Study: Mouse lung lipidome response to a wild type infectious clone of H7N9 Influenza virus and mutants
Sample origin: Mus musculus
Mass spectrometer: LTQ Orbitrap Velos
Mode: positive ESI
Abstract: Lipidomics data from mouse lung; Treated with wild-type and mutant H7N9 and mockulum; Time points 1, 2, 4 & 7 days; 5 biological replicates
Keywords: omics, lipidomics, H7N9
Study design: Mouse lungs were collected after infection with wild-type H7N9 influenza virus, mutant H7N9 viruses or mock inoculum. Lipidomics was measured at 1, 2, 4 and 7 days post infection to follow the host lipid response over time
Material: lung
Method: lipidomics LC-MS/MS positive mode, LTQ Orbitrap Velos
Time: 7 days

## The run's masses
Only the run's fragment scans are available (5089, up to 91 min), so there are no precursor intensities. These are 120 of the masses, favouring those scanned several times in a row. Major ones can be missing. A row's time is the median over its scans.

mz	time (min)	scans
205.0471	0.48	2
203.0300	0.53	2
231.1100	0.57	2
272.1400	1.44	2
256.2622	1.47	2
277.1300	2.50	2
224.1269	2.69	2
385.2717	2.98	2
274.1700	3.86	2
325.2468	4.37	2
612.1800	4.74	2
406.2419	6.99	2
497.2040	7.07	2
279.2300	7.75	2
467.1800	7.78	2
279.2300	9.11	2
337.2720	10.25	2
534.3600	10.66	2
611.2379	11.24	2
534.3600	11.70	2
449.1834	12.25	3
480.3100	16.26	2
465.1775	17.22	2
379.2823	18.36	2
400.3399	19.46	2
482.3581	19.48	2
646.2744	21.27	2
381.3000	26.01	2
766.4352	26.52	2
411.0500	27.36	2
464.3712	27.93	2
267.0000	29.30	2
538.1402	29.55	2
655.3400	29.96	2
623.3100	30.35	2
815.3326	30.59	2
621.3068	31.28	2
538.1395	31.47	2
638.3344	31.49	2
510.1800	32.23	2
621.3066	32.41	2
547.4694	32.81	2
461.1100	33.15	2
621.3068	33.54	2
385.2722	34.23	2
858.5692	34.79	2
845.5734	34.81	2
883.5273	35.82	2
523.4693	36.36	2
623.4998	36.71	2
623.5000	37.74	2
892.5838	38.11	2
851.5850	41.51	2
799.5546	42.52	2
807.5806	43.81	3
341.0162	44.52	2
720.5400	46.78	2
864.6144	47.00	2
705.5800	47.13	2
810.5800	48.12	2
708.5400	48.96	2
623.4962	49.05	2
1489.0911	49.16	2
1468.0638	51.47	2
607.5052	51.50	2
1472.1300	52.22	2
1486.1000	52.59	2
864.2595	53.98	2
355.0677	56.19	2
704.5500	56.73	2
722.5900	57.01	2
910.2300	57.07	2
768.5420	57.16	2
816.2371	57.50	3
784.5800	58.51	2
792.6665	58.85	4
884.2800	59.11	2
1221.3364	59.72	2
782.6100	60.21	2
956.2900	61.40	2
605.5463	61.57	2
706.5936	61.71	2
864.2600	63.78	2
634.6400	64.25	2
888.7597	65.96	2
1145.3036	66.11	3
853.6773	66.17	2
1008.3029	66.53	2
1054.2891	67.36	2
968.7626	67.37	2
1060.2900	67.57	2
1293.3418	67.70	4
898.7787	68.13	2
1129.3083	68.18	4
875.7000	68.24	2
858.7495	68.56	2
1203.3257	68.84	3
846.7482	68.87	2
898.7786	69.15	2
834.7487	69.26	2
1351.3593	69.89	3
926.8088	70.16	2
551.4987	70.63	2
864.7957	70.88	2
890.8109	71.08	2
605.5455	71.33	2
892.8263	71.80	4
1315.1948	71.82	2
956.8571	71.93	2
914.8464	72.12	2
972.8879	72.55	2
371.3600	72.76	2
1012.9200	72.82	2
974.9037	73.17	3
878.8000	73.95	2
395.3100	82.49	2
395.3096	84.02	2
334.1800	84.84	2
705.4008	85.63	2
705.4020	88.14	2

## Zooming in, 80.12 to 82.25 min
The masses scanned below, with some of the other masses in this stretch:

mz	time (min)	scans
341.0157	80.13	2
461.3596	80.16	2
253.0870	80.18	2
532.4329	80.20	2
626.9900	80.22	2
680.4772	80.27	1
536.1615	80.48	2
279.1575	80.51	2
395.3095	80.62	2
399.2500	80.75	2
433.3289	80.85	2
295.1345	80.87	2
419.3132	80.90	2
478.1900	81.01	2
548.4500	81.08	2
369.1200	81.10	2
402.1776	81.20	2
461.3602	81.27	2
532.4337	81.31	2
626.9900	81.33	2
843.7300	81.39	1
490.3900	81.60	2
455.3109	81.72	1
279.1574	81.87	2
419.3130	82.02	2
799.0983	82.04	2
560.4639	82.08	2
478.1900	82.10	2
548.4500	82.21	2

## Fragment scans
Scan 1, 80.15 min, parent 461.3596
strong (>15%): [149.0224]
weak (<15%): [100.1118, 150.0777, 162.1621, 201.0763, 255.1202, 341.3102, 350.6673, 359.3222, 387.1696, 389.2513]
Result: Ion C29H49O4+, likely [M+H]+ of C29H48O4; structure open. (p = 0.91).
Fragment ions: 149.0224 C8H5O3+
Structure candidates for C29H48O4 [M+H]+, most likely first: 1-O-decyl 2-O-undecyl benzene-1,2-dicarboxylate, CCCCCCCCCCCOC(=O)c1ccccc1C(=O)OCCCCCCCCCC (0.16) | 2-henicosoxycarbonylbenzoic acid, CCCCCCCCCCCCCCCCCCCCCOC(=O)c1ccccc1C(=O)O (0.10) | 2-O-heptan-2-yl 1-O-tetradecyl benzene-1,2-dicarboxylate, CCCCCCCCCCCCCCOC(=O)c1ccccc1C(=O)OC(C)CCCCC (0.03) | something else (0.71)

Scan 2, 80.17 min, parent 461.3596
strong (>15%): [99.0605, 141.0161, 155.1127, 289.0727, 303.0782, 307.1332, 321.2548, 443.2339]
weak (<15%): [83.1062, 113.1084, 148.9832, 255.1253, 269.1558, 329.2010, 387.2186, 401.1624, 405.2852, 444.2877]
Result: Composition C29H49O4+; not identified further. This scan alone may not settle the call. Much of the strong signal is not assigned to this ion.

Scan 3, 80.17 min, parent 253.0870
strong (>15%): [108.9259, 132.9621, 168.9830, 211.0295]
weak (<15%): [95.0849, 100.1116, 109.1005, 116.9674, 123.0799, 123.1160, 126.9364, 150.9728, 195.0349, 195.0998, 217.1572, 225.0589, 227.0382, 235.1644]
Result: Fragments with one fitting formula: 109.1005 C8H13+. No confident formula. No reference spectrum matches.

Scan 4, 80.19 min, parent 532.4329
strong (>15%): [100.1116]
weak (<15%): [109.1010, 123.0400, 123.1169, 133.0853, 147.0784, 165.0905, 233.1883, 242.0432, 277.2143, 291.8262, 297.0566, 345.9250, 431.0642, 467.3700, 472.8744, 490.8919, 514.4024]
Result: Ion formula probably C33H58NO4+. This scan alone may not settle the call. (p = 0.78).
Fragment ions: 100.1116 C6H14N+ | 109.1010 C8H13+ | 165.0905 C10H13O2+ | 277.2143 C18H29O2+

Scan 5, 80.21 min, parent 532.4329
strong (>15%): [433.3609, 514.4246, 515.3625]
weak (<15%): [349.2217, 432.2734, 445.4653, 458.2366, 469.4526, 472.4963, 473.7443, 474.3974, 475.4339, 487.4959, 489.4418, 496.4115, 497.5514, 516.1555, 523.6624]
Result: Ion formula probably C33H58NO4+.

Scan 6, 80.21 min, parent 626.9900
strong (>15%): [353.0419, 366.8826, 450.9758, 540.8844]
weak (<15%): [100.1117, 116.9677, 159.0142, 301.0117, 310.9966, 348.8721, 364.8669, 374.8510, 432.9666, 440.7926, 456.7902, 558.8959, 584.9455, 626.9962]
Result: Likely inorganic or metal-containing ion. (p = 0.80)

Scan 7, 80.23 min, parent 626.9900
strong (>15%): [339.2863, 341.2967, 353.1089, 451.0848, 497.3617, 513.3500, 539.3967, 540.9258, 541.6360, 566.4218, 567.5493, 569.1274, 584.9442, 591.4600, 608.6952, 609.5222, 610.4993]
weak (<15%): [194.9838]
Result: Likely inorganic or metal-containing ion. This scan alone may not settle the call. (p = 0.78)

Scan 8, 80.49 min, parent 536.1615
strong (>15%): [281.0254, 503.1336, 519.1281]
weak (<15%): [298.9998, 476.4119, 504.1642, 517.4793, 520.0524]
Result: Likely siloxane background ion. This scan alone may not settle the call. (p = 0.93)

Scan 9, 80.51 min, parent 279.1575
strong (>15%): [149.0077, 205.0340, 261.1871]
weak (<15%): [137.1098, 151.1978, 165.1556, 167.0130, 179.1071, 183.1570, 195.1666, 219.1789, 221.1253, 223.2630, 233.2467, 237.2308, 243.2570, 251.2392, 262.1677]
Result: Composition C16H23O4+; not identified further. This scan alone may not settle the call. Much of the strong signal is not assigned to this ion.

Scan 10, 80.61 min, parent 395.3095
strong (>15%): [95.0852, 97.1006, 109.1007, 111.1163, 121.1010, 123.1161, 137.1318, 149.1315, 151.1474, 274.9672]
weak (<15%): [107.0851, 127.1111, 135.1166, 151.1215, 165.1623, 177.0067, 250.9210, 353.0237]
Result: Fragments with one fitting formula: 165.1623 C12H21+, 151.1474 C11H19+, 151.1215 C9H15N2+, 149.1315 C11H17+, 137.1318 C10H17+, 135.1166 C10H15+, 123.1161 C9H15+, 121.1010 C9H13+, 111.1163 C8H15+, 109.1007 C8H13+, 107.0851 C8H11+, 97.1006 C7H13+, 95.0852 C7H11+. No confident formula. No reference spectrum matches.

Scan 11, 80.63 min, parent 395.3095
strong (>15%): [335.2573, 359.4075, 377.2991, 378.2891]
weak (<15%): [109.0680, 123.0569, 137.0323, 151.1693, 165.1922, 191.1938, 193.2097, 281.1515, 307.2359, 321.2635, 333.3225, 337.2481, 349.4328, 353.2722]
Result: Precursor loses H2O to 377.2991. Candidate ion formulas, none certain: C19H43N2O6+, score 0.24. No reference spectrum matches.

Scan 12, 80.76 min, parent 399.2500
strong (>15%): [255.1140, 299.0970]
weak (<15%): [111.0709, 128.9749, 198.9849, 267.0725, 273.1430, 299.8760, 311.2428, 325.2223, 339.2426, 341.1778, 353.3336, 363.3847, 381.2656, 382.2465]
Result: Ion formula probably C18H40O7P+. This scan alone may not settle the call. Much of the strong signal is not assigned to this ion.

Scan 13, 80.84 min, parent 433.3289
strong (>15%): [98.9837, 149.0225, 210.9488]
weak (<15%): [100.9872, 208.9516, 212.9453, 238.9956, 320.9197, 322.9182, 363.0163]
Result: Ion formula probably C27H45O4+. This ion alone may not settle the call. Much of the strong signal is not assigned to this ion.

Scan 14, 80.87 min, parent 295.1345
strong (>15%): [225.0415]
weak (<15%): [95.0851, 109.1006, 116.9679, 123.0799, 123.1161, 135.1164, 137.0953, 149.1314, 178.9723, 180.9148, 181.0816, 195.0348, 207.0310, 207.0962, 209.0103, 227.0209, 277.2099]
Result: Likely siloxane background ion. (p = 0.95)

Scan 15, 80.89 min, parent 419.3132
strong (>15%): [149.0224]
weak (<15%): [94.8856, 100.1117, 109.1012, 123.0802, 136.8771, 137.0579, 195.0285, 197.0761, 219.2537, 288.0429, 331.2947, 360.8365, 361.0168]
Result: Ion formula probably C26H43O4+. This scan alone may not settle the call. (p = 0.75).
Fragment ions: 123.0802 C8H11O+ | 149.0224 C8H5O3+

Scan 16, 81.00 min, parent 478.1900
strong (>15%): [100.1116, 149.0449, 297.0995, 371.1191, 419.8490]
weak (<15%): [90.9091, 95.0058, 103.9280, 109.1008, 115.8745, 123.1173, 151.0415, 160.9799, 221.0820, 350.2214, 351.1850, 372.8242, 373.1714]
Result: Fragments with one fitting formula: 109.1008 C8H13+, 100.1116 C6H14N+. No confident formula. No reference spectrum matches.

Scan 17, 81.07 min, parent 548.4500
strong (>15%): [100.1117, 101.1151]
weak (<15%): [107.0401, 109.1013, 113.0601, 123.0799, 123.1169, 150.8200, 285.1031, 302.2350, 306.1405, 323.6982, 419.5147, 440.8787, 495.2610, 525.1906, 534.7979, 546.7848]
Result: Fragments with one fitting formula: 123.0799 C8H11O+, 100.1117 C6H14N+. Candidate ion formulas, none certain: C30H62NO7+, score 0.25. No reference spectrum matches.

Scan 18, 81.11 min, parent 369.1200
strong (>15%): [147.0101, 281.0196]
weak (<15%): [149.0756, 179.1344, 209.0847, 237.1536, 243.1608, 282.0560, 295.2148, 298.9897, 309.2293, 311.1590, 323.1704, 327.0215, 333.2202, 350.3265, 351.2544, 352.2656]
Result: Likely siloxane background ion. This scan alone may not settle the call. (p = 0.93)

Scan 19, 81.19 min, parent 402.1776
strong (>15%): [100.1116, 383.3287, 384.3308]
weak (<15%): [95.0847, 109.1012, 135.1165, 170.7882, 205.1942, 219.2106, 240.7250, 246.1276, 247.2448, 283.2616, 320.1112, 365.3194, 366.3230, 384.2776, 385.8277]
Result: Fragments with one fitting formula: 135.1165 C10H15+, 109.1012 C8H13+, 100.1116 C6H14N+. No confident formula. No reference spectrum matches.

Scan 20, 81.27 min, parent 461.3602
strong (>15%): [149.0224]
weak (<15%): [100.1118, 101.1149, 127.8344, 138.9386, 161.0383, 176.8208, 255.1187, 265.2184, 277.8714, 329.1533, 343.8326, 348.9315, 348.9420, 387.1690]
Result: Ion C29H49O4+, likely [M+H]+ of C29H48O4; structure open. (p = 0.91).
Fragment ions: 149.0224 C8H5O3+
Structure candidates for C29H48O4 [M+H]+, most likely first: 1-O-decyl 2-O-undecyl benzene-1,2-dicarboxylate, CCCCCCCCCCCOC(=O)c1ccccc1C(=O)OCCCCCCCCCC (0.16) | 2-henicosoxycarbonylbenzoic acid, CCCCCCCCCCCCCCCCCCCCCOC(=O)c1ccccc1C(=O)O (0.10) | 2-O-heptan-2-yl 1-O-tetradecyl benzene-1,2-dicarboxylate, CCCCCCCCCCCCCCOC(=O)c1ccccc1C(=O)OC(C)CCCCC (0.03) | something else (0.71)

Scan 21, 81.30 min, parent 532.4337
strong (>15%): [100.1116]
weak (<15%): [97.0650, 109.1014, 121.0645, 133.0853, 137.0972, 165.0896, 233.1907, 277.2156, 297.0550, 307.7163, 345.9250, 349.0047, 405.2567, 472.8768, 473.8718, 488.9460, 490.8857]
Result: Candidate ion formulas, none certain: C33H58NO4+, score 0.68. If C33H58NO4+: fragments: 277.2156 C18H29O2+, 165.0896 C10H13O2+, 100.1116 C6H14N+. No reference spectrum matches.

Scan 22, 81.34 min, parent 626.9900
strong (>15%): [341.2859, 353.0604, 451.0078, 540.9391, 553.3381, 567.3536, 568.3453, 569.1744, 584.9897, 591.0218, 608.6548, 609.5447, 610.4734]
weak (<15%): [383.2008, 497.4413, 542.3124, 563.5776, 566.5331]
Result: Likely inorganic or metal-containing ion. This scan alone may not settle the call. (p = 0.78)

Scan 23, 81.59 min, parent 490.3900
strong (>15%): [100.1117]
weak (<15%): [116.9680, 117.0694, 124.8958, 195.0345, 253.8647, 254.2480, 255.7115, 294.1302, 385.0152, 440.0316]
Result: Fragments with one fitting formula: 100.1117 C6H14N+. Candidate ion formulas, none certain: C27H56NO4S+, score 0.22. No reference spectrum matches.

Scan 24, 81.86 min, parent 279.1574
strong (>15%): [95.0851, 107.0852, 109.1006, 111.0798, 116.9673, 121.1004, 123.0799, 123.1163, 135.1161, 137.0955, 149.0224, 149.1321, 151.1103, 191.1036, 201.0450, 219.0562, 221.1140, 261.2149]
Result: Ion C16H23O4+, likely [M+H]+ of C16H22O4; structure open. (p = 0.80). Class: Benzene and substituted derivatives. This scan alone may not settle the call.
Fragment ions: 95.0851 C7H11+ | 107.0852 C8H11+ | 109.1006 C8H13+ | 111.0798 C7H11O+ | 121.1004 C9H13+ | 123.0799 C8H11O+ | 123.1163 C9H15+ | 135.1161 C10H15+ | 137.0955 C9H13O+ | 149.0224 C8H5O3+ | 149.1321 C11H17+ | 151.1103 C10H15O+
Structure candidates for C16H22O4 [M+H]+, most likely first: Dibutyl phthalate, CCCCOC(=O)c1ccccc1C(=O)OCCCC (0.24) | MEHP, CCCCC(CC)COC(=O)c1ccccc1C(=O)O (0.08) | Diisobutyl phthalate, CC(C)COC(=O)c1ccccc1C(=O)OCC(C)C (0.07) | Octyl hydrogen phthalate, CCCCCCCCOC(=O)c1ccccc1C(=O)O (0.04) | something else (0.57)

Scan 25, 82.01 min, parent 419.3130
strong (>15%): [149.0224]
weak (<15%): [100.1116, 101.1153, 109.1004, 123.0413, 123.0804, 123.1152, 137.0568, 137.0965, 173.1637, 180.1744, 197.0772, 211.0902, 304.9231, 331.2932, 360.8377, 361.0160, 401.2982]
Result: [M+H]+ of C26H42O4; a weak lead is Diisononyl phthalate, CC(C)CCCCCCOC(=O)c1ccccc1C(=O)OCCCCCCC(C)C or something close to it. (p = 0.55).
Fragment ions: 109.1004 C8H13+ | 149.0224 C8H5O3+
Structure candidates for C26H42O4 [M+H]+, most likely first: Diisononyl phthalate, CC(C)CCCCCCOC(=O)c1ccccc1C(=O)OCCCCCCC(C)C (0.50) | something else (0.50)

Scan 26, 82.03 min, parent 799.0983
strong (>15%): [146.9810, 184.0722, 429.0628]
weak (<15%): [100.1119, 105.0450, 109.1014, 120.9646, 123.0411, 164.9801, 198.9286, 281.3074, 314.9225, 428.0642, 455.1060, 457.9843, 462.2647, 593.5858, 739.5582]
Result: Fragments with one fitting formula: 109.1014 C8H13+, 100.1119 C6H14N+. No confident formula. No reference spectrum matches.

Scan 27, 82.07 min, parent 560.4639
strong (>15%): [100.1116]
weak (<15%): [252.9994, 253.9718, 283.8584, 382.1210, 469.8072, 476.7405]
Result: Ion formula probably C35H62NO4+. (p = 0.82).
Fragment ions: 100.1116 C6H14N+

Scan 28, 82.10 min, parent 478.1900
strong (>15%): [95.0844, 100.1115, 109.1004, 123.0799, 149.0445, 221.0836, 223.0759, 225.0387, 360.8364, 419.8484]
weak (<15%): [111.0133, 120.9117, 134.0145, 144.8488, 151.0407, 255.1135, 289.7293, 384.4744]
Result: Fragments with one fitting formula: 123.0799 C8H11O+, 109.1004 C8H13+, 100.1115 C6H14N+, 95.0844 C7H11+. No confident formula. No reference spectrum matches.

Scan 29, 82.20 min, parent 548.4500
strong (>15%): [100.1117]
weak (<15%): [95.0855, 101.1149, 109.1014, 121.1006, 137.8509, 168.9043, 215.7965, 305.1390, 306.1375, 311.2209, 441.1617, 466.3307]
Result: Fragments with one fitting formula: 121.1006 C9H13+, 109.1014 C8H13+, 100.1117 C6H14N+, 95.0855 C7H11+. Candidate ion formulas, none certain: C30H62NO7+, score 0.46. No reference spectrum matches.

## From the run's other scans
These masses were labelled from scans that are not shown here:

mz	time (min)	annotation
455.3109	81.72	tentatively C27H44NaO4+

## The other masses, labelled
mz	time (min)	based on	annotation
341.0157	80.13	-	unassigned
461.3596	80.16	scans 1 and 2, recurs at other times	probably C29H48O4 [M+H]+ (perhaps background, or a peak's tail)
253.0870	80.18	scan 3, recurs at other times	unassigned (perhaps background, or a peak's tail)
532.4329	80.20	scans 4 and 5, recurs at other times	tentatively C33H58NO4+ (perhaps background, or a peak's tail)
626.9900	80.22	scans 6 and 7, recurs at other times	probably an inorganic or metal-containing ion (perhaps background, or a peak's tail)
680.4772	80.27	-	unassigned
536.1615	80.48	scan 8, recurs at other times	probably a siloxane background ion (perhaps background, or a peak's tail)
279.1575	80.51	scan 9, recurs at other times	probably C16H23O4+ (the spectrum may be mixed) (perhaps background, or a peak's tail)
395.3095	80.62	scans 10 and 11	unassigned
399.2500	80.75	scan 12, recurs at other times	tentatively C18H40O7P+ (the spectrum may be mixed) (perhaps background, or a peak's tail)
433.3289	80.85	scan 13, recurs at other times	tentatively C27H45O4+ (the spectrum may be mixed) (perhaps background, or a peak's tail)
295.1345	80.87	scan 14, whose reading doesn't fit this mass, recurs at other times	unassigned (perhaps background, or a peak's tail)
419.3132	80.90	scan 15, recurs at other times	tentatively C26H43O4+ (perhaps background, or a peak's tail)
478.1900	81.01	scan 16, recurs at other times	unassigned (perhaps background, or a peak's tail)
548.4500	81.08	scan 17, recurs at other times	unassigned (perhaps background, or a peak's tail)
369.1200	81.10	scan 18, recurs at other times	probably a siloxane background ion (perhaps background, or a peak's tail)
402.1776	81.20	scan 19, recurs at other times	unassigned (perhaps background, or a peak's tail)
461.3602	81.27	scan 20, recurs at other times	probably C29H48O4 [M+H]+ (perhaps background, or a peak's tail)
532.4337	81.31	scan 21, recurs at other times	unassigned (perhaps background, or a peak's tail)
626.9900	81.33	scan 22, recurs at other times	probably an inorganic or metal-containing ion (perhaps background, or a peak's tail)
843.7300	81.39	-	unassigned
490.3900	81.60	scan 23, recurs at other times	unassigned (perhaps background, or a peak's tail)
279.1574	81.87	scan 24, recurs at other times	probably C16H22O4 [M+H]+ (perhaps background, or a peak's tail)
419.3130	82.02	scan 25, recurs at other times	tentatively Diisononyl phthalate or an isomer, C26H42O4 [M+H]+, usually a lab contaminant (perhaps background, or a peak's tail)
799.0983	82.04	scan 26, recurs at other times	unassigned (perhaps background, or a peak's tail)
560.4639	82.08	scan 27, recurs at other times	tentatively C35H62NO4+ (perhaps background, or a peak's tail)
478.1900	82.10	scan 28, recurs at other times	unassigned (perhaps background, or a peak's tail)
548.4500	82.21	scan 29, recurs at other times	unassigned (perhaps background, or a peak's tail)